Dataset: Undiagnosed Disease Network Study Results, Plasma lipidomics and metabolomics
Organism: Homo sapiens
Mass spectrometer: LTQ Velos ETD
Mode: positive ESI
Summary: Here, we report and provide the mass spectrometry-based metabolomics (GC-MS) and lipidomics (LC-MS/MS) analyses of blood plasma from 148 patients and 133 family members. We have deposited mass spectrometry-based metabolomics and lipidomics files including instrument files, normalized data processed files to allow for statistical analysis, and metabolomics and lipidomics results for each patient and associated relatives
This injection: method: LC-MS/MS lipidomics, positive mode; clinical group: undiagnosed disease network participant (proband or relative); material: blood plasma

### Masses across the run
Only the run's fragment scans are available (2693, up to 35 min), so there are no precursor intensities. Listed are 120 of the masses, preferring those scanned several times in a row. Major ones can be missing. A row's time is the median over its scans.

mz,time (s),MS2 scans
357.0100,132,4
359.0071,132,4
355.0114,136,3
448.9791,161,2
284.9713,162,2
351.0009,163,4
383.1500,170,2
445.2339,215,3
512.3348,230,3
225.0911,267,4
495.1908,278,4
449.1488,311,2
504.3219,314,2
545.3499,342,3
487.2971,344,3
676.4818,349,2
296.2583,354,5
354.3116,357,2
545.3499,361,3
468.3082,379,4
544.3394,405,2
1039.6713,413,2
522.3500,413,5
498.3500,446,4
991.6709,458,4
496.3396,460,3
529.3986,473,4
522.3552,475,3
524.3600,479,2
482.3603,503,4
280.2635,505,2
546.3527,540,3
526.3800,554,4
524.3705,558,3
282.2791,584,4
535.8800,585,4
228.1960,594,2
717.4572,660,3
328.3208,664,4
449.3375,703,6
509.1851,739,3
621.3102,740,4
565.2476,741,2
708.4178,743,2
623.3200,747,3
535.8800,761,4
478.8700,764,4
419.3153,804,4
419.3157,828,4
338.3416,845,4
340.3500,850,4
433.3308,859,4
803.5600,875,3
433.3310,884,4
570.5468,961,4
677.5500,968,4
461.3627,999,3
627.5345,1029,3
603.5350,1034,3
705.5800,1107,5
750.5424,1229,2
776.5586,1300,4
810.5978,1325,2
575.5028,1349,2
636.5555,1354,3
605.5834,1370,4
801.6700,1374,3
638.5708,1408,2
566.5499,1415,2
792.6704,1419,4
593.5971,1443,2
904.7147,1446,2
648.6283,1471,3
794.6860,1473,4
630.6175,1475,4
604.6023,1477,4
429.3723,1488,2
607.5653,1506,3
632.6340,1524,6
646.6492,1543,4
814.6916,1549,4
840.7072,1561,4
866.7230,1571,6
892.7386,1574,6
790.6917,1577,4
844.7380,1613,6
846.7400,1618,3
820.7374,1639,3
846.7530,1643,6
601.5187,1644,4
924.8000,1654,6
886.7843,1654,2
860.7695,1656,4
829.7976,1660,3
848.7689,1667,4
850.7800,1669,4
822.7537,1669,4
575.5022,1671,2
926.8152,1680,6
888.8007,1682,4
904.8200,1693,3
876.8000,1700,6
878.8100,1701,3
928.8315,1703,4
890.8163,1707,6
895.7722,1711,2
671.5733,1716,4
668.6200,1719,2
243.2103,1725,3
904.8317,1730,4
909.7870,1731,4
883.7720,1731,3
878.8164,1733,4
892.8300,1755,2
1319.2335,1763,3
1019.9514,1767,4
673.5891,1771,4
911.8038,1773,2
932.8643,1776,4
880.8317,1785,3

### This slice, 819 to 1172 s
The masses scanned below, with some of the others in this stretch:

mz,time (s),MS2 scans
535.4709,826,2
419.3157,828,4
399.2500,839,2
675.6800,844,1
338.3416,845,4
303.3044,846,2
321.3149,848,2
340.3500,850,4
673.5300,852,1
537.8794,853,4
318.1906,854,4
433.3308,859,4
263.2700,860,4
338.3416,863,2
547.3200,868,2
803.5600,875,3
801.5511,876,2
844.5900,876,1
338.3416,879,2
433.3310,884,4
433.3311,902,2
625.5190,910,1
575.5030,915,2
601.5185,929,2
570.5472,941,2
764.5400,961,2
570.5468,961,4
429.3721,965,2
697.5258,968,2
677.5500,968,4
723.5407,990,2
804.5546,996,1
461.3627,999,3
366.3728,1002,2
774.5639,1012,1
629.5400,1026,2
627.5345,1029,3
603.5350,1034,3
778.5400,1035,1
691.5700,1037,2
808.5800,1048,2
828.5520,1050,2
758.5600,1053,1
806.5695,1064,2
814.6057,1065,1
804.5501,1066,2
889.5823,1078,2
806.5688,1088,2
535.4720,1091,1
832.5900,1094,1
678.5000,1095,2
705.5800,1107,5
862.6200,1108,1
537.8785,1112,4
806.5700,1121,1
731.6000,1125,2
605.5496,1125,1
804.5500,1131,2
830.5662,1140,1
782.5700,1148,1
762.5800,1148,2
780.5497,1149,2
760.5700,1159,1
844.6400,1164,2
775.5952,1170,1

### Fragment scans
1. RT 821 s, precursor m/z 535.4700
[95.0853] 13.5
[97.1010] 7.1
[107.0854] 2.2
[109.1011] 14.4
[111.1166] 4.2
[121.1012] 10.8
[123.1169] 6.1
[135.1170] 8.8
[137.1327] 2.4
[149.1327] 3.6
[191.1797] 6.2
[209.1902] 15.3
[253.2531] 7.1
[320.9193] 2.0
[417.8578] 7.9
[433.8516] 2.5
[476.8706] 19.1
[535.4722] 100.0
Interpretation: Tentative composition C34H63O4+. A better scan would help confirm this. Estimated probability 0.73.
Fragment ions: 535.4722 C34H63O4+ (precursor); 253.2531 C17H33O+; 209.1902 C14H25O+; 191.1797 C14H23+; 149.1327 C11H17+; 137.1327 C10H17+; 135.1170 C10H15+; 123.1169 C9H15+; 121.1012 C9H13+; 111.1166 C8H15+; 109.1011 C8H13+; 107.0854 C8H11+; 97.1010 C7H13+; 95.0853 C7H11+

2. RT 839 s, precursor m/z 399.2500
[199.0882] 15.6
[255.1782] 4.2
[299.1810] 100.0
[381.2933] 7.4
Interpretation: The ion is C18H40O7P+. A better scan would help confirm this. Much of the strong signal is not assigned to this ion.

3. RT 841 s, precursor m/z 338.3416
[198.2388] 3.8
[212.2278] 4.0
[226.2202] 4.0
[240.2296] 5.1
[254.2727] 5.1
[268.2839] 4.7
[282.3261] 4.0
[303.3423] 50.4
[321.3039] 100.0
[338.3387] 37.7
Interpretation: Tentative composition C22H44NO+. A better scan would help confirm this.

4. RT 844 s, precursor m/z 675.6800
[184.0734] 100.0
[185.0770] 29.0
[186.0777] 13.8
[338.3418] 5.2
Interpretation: Reads as inorganic or metal-containing ion. A better scan would help confirm this. Estimated probability 0.67.

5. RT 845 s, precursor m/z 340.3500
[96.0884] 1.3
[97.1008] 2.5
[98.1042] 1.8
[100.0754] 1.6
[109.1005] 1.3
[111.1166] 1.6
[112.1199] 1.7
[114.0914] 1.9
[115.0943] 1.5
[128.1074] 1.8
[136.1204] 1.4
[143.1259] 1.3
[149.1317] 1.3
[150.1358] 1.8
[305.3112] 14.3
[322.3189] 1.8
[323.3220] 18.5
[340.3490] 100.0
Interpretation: By mass alone: 128.1074 C7H14NO+, 114.0914 C6H12NO+, 111.1166 C8H15+, 109.1005 C8H13+, 100.0754 C5H10NO+, 97.1008 C7H13+. Formula: undetermined. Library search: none.

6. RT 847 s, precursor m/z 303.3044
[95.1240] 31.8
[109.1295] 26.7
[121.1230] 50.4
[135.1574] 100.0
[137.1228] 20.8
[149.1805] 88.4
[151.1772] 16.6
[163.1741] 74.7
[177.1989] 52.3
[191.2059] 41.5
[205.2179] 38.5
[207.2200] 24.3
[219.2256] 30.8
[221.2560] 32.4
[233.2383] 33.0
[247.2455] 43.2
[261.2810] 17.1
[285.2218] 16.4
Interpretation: The ion is C22H39+. A better scan would help confirm this.

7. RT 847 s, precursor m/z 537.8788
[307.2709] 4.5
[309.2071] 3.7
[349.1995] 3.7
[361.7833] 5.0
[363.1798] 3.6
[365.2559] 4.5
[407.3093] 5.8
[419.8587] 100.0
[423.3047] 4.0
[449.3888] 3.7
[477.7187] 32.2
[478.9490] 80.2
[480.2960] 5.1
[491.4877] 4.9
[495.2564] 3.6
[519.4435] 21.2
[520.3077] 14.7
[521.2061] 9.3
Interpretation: Reads as inorganic or metal-containing ion. A better scan would help confirm this. Estimated probability 0.78.

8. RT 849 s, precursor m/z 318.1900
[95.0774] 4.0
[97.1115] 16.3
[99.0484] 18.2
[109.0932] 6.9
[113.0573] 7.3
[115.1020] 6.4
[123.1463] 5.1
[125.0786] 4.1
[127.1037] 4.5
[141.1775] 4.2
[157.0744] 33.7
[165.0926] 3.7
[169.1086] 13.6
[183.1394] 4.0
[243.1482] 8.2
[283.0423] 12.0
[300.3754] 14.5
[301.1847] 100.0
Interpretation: The ion is C15H28NO6+. A better scan would help confirm this. Much of the strong signal is not assigned to this ion.

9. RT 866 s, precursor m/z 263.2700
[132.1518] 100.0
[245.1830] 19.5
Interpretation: Tentative composition C14H35N2O2+. A better scan would help confirm this. Much of the strong signal is not assigned to this ion.

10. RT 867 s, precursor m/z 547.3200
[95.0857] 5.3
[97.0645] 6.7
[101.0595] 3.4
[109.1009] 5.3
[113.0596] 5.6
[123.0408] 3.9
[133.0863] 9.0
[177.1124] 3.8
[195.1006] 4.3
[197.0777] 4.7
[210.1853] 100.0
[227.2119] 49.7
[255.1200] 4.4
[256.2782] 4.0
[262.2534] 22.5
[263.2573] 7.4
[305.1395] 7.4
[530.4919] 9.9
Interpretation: By mass alone: 133.0863 C6H13O3+, 113.0596 C6H9O2+, 109.1009 C8H13+, 97.0645 C6H9O+, 95.0857 C7H11+. Formula: undetermined. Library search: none.

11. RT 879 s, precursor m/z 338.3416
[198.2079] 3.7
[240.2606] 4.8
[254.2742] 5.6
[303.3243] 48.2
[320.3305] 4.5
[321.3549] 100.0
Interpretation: The ion is C22H44NO+. A better scan would help confirm this. Much of the strong signal is not assigned to this ion.

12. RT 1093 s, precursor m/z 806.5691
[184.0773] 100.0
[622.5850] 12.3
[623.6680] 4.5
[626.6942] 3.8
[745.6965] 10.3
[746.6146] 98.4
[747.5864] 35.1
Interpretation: Tentative composition C46H81NO8P+. A better scan would help confirm this. Much of the strong signal is not assigned to this ion.

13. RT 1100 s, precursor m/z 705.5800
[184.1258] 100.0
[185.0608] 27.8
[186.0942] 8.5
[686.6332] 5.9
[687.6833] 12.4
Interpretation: Tentative composition C40H82O7P+. A better scan would help confirm this.

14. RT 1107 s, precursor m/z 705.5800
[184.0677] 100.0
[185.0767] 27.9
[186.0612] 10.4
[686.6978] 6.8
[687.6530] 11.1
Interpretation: Tentative composition C40H82O7P+. A better scan would help confirm this. Much of the strong signal is not assigned to this ion.

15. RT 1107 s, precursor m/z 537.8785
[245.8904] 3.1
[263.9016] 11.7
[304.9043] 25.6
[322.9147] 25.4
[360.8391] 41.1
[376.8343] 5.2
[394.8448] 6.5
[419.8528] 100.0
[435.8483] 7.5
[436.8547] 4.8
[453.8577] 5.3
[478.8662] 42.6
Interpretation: Reads as inorganic or metal-containing ion. Estimated probability 0.80.

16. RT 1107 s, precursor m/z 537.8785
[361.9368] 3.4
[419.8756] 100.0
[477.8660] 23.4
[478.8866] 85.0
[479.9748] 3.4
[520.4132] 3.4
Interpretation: Reads as inorganic or metal-containing ion. Estimated probability 0.80.

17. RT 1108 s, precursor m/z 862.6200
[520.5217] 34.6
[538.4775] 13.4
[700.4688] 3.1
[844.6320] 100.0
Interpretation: Tentative composition C46H88NO13+. A better scan would help confirm this. Much of the strong signal is not assigned to this ion.

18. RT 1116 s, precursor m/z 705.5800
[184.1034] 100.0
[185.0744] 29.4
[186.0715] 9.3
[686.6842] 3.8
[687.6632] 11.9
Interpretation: Tentative composition C40H82O7P+. A better scan would help confirm this. Much of the strong signal is not assigned to this ion.

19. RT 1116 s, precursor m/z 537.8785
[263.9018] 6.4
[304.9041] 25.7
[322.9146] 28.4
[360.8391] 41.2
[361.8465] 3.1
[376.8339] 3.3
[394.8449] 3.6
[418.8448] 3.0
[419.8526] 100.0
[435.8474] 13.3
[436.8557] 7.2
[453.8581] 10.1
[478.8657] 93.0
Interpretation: Reads as inorganic or metal-containing ion. Estimated probability 0.80.

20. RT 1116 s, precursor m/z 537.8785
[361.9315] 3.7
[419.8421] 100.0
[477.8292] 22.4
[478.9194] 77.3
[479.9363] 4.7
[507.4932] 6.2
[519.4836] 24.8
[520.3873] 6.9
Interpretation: Reads as inorganic or metal-containing ion. Estimated probability 0.80.

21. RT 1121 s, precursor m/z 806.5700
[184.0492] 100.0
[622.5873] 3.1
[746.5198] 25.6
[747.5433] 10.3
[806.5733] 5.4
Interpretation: Tentative composition C46H81NO8P+. A better scan would help confirm this. Estimated probability 0.70.

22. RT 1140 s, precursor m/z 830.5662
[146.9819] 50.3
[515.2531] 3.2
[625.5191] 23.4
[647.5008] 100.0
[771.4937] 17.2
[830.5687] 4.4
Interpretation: C46H82NNaO8P+; most likely C46H82NO8P as [M+Na]+. No structure assigned. Estimated probability 0.78.
Fragment ions: 830.5687 C46H82NNaO8P+ (precursor); 771.4937 C43H73NaO8P+ loss of C3H9N; 146.9819 C2H5NaO4P+

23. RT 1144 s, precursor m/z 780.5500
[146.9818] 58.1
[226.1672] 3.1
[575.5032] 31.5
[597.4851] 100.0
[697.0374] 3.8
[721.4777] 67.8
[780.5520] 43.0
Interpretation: C42H80NNaO8P+; most likely C42H80NO8P as [M+Na]+. No structure assigned. Estimated probability 0.82.
Fragment ions: 780.5520 C42H80NNaO8P+ (precursor); 721.4777 C39H71NaO8P+ loss of C3H9N; 146.9818 C2H5NaO4P+

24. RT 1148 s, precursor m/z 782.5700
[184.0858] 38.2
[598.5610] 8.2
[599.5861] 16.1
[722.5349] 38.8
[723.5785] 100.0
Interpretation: Tentative composition C44H81NO8P+.

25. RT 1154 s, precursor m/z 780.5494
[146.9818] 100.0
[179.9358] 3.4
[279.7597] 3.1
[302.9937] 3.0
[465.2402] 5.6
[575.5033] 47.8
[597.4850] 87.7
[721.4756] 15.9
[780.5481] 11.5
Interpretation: C42H80NNaO8P+; most likely C42H80NO8P as [M+Na]+. No structure assigned. Estimated probability 0.82.
Fragment ions: 780.5481 C42H80NNaO8P+ (precursor); 721.4756 C39H71NaO8P+ loss of C3H9N; 575.5033 C37H67O4+; 146.9818 C2H5NaO4P+

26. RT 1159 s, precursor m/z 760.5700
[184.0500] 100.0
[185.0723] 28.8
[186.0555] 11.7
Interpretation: Tentative composition C45H78NO8+. A better scan would help confirm this. Much of the strong signal is not assigned to this ion.

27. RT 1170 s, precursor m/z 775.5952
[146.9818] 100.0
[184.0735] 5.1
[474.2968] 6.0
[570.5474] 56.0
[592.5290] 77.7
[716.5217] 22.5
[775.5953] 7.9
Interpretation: Tentative composition C42H84N2O8P+. A better scan would help confirm this. Estimated probability 0.78.
Fragment ions: 775.5953 C42H84N2O8P+ (precursor); 716.5217 C39H75NO8P+ loss of C3H9N; 592.5290 C37H70NO4+ loss of C5H14NO4P; 570.5474 C35H72NO4+; 474.2968 C24H45NO6P+; 184.0735 C5H15NO4P+

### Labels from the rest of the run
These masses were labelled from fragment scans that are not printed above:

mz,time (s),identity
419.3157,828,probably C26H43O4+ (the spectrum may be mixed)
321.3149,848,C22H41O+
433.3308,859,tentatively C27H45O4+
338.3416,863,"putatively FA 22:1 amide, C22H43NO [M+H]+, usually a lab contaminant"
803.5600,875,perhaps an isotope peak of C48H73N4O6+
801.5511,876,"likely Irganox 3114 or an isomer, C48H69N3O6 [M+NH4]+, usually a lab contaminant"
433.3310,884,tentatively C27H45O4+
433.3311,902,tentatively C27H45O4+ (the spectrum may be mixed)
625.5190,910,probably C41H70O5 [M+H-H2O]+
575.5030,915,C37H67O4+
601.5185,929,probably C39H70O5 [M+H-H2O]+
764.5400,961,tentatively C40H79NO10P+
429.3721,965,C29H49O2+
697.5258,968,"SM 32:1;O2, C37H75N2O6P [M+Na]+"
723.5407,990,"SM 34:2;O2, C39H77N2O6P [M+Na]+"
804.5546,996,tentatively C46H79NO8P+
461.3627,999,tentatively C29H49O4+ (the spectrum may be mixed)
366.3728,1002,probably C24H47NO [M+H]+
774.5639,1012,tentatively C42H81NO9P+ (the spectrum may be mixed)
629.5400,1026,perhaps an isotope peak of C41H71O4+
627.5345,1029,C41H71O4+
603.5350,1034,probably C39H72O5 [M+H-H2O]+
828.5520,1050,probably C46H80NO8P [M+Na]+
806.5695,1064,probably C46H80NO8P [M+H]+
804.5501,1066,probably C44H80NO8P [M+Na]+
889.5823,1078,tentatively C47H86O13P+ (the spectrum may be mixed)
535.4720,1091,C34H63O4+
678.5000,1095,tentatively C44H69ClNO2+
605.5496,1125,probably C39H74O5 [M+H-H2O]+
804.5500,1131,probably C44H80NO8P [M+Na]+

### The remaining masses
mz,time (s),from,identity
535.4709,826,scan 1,tentatively C34H63O4+
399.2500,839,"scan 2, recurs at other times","probably C18H40O7P+ (the spectrum may be mixed) (perhaps background, or a peak's tail)"
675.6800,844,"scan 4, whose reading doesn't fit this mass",unassigned
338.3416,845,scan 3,tentatively C22H44NO+
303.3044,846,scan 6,probably C22H39+
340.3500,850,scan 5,unassigned
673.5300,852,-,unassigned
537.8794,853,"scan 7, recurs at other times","probably an inorganic or metal-containing ion (perhaps background, or a peak's tail)"
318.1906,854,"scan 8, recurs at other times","probably C15H28NO6+ (the spectrum may be mixed) (perhaps background, or a peak's tail)"
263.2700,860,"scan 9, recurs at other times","tentatively C14H35N2O2+ (the spectrum may be mixed) (perhaps background, or a peak's tail)"
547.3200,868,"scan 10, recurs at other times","unassigned (perhaps background, or a peak's tail)"
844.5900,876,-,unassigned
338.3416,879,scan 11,probably C22H44NO+ (the spectrum may be mixed)
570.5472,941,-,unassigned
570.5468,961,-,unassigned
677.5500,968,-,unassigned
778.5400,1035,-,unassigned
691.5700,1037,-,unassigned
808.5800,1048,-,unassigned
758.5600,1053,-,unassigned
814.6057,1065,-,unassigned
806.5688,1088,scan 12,tentatively C46H81NO8P+ (the spectrum may be mixed)
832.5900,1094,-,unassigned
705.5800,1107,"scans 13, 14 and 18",tentatively C40H82O7P+
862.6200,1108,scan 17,tentatively C46H88NO13+ (the spectrum may be mixed)
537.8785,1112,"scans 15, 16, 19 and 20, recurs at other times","probably an inorganic or metal-containing ion (perhaps background, or a peak's tail)"
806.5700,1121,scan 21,tentatively C46H81NO8P+
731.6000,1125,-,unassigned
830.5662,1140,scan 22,probably C46H82NO8P [M+Na]+
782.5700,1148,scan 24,tentatively C44H81NO8P+
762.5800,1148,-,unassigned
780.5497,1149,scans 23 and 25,probably C42H80NO8P [M+Na]+
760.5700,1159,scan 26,tentatively C45H78NO8+ (the spectrum may be mixed)
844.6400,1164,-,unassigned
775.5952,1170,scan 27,tentatively C42H84N2O8P+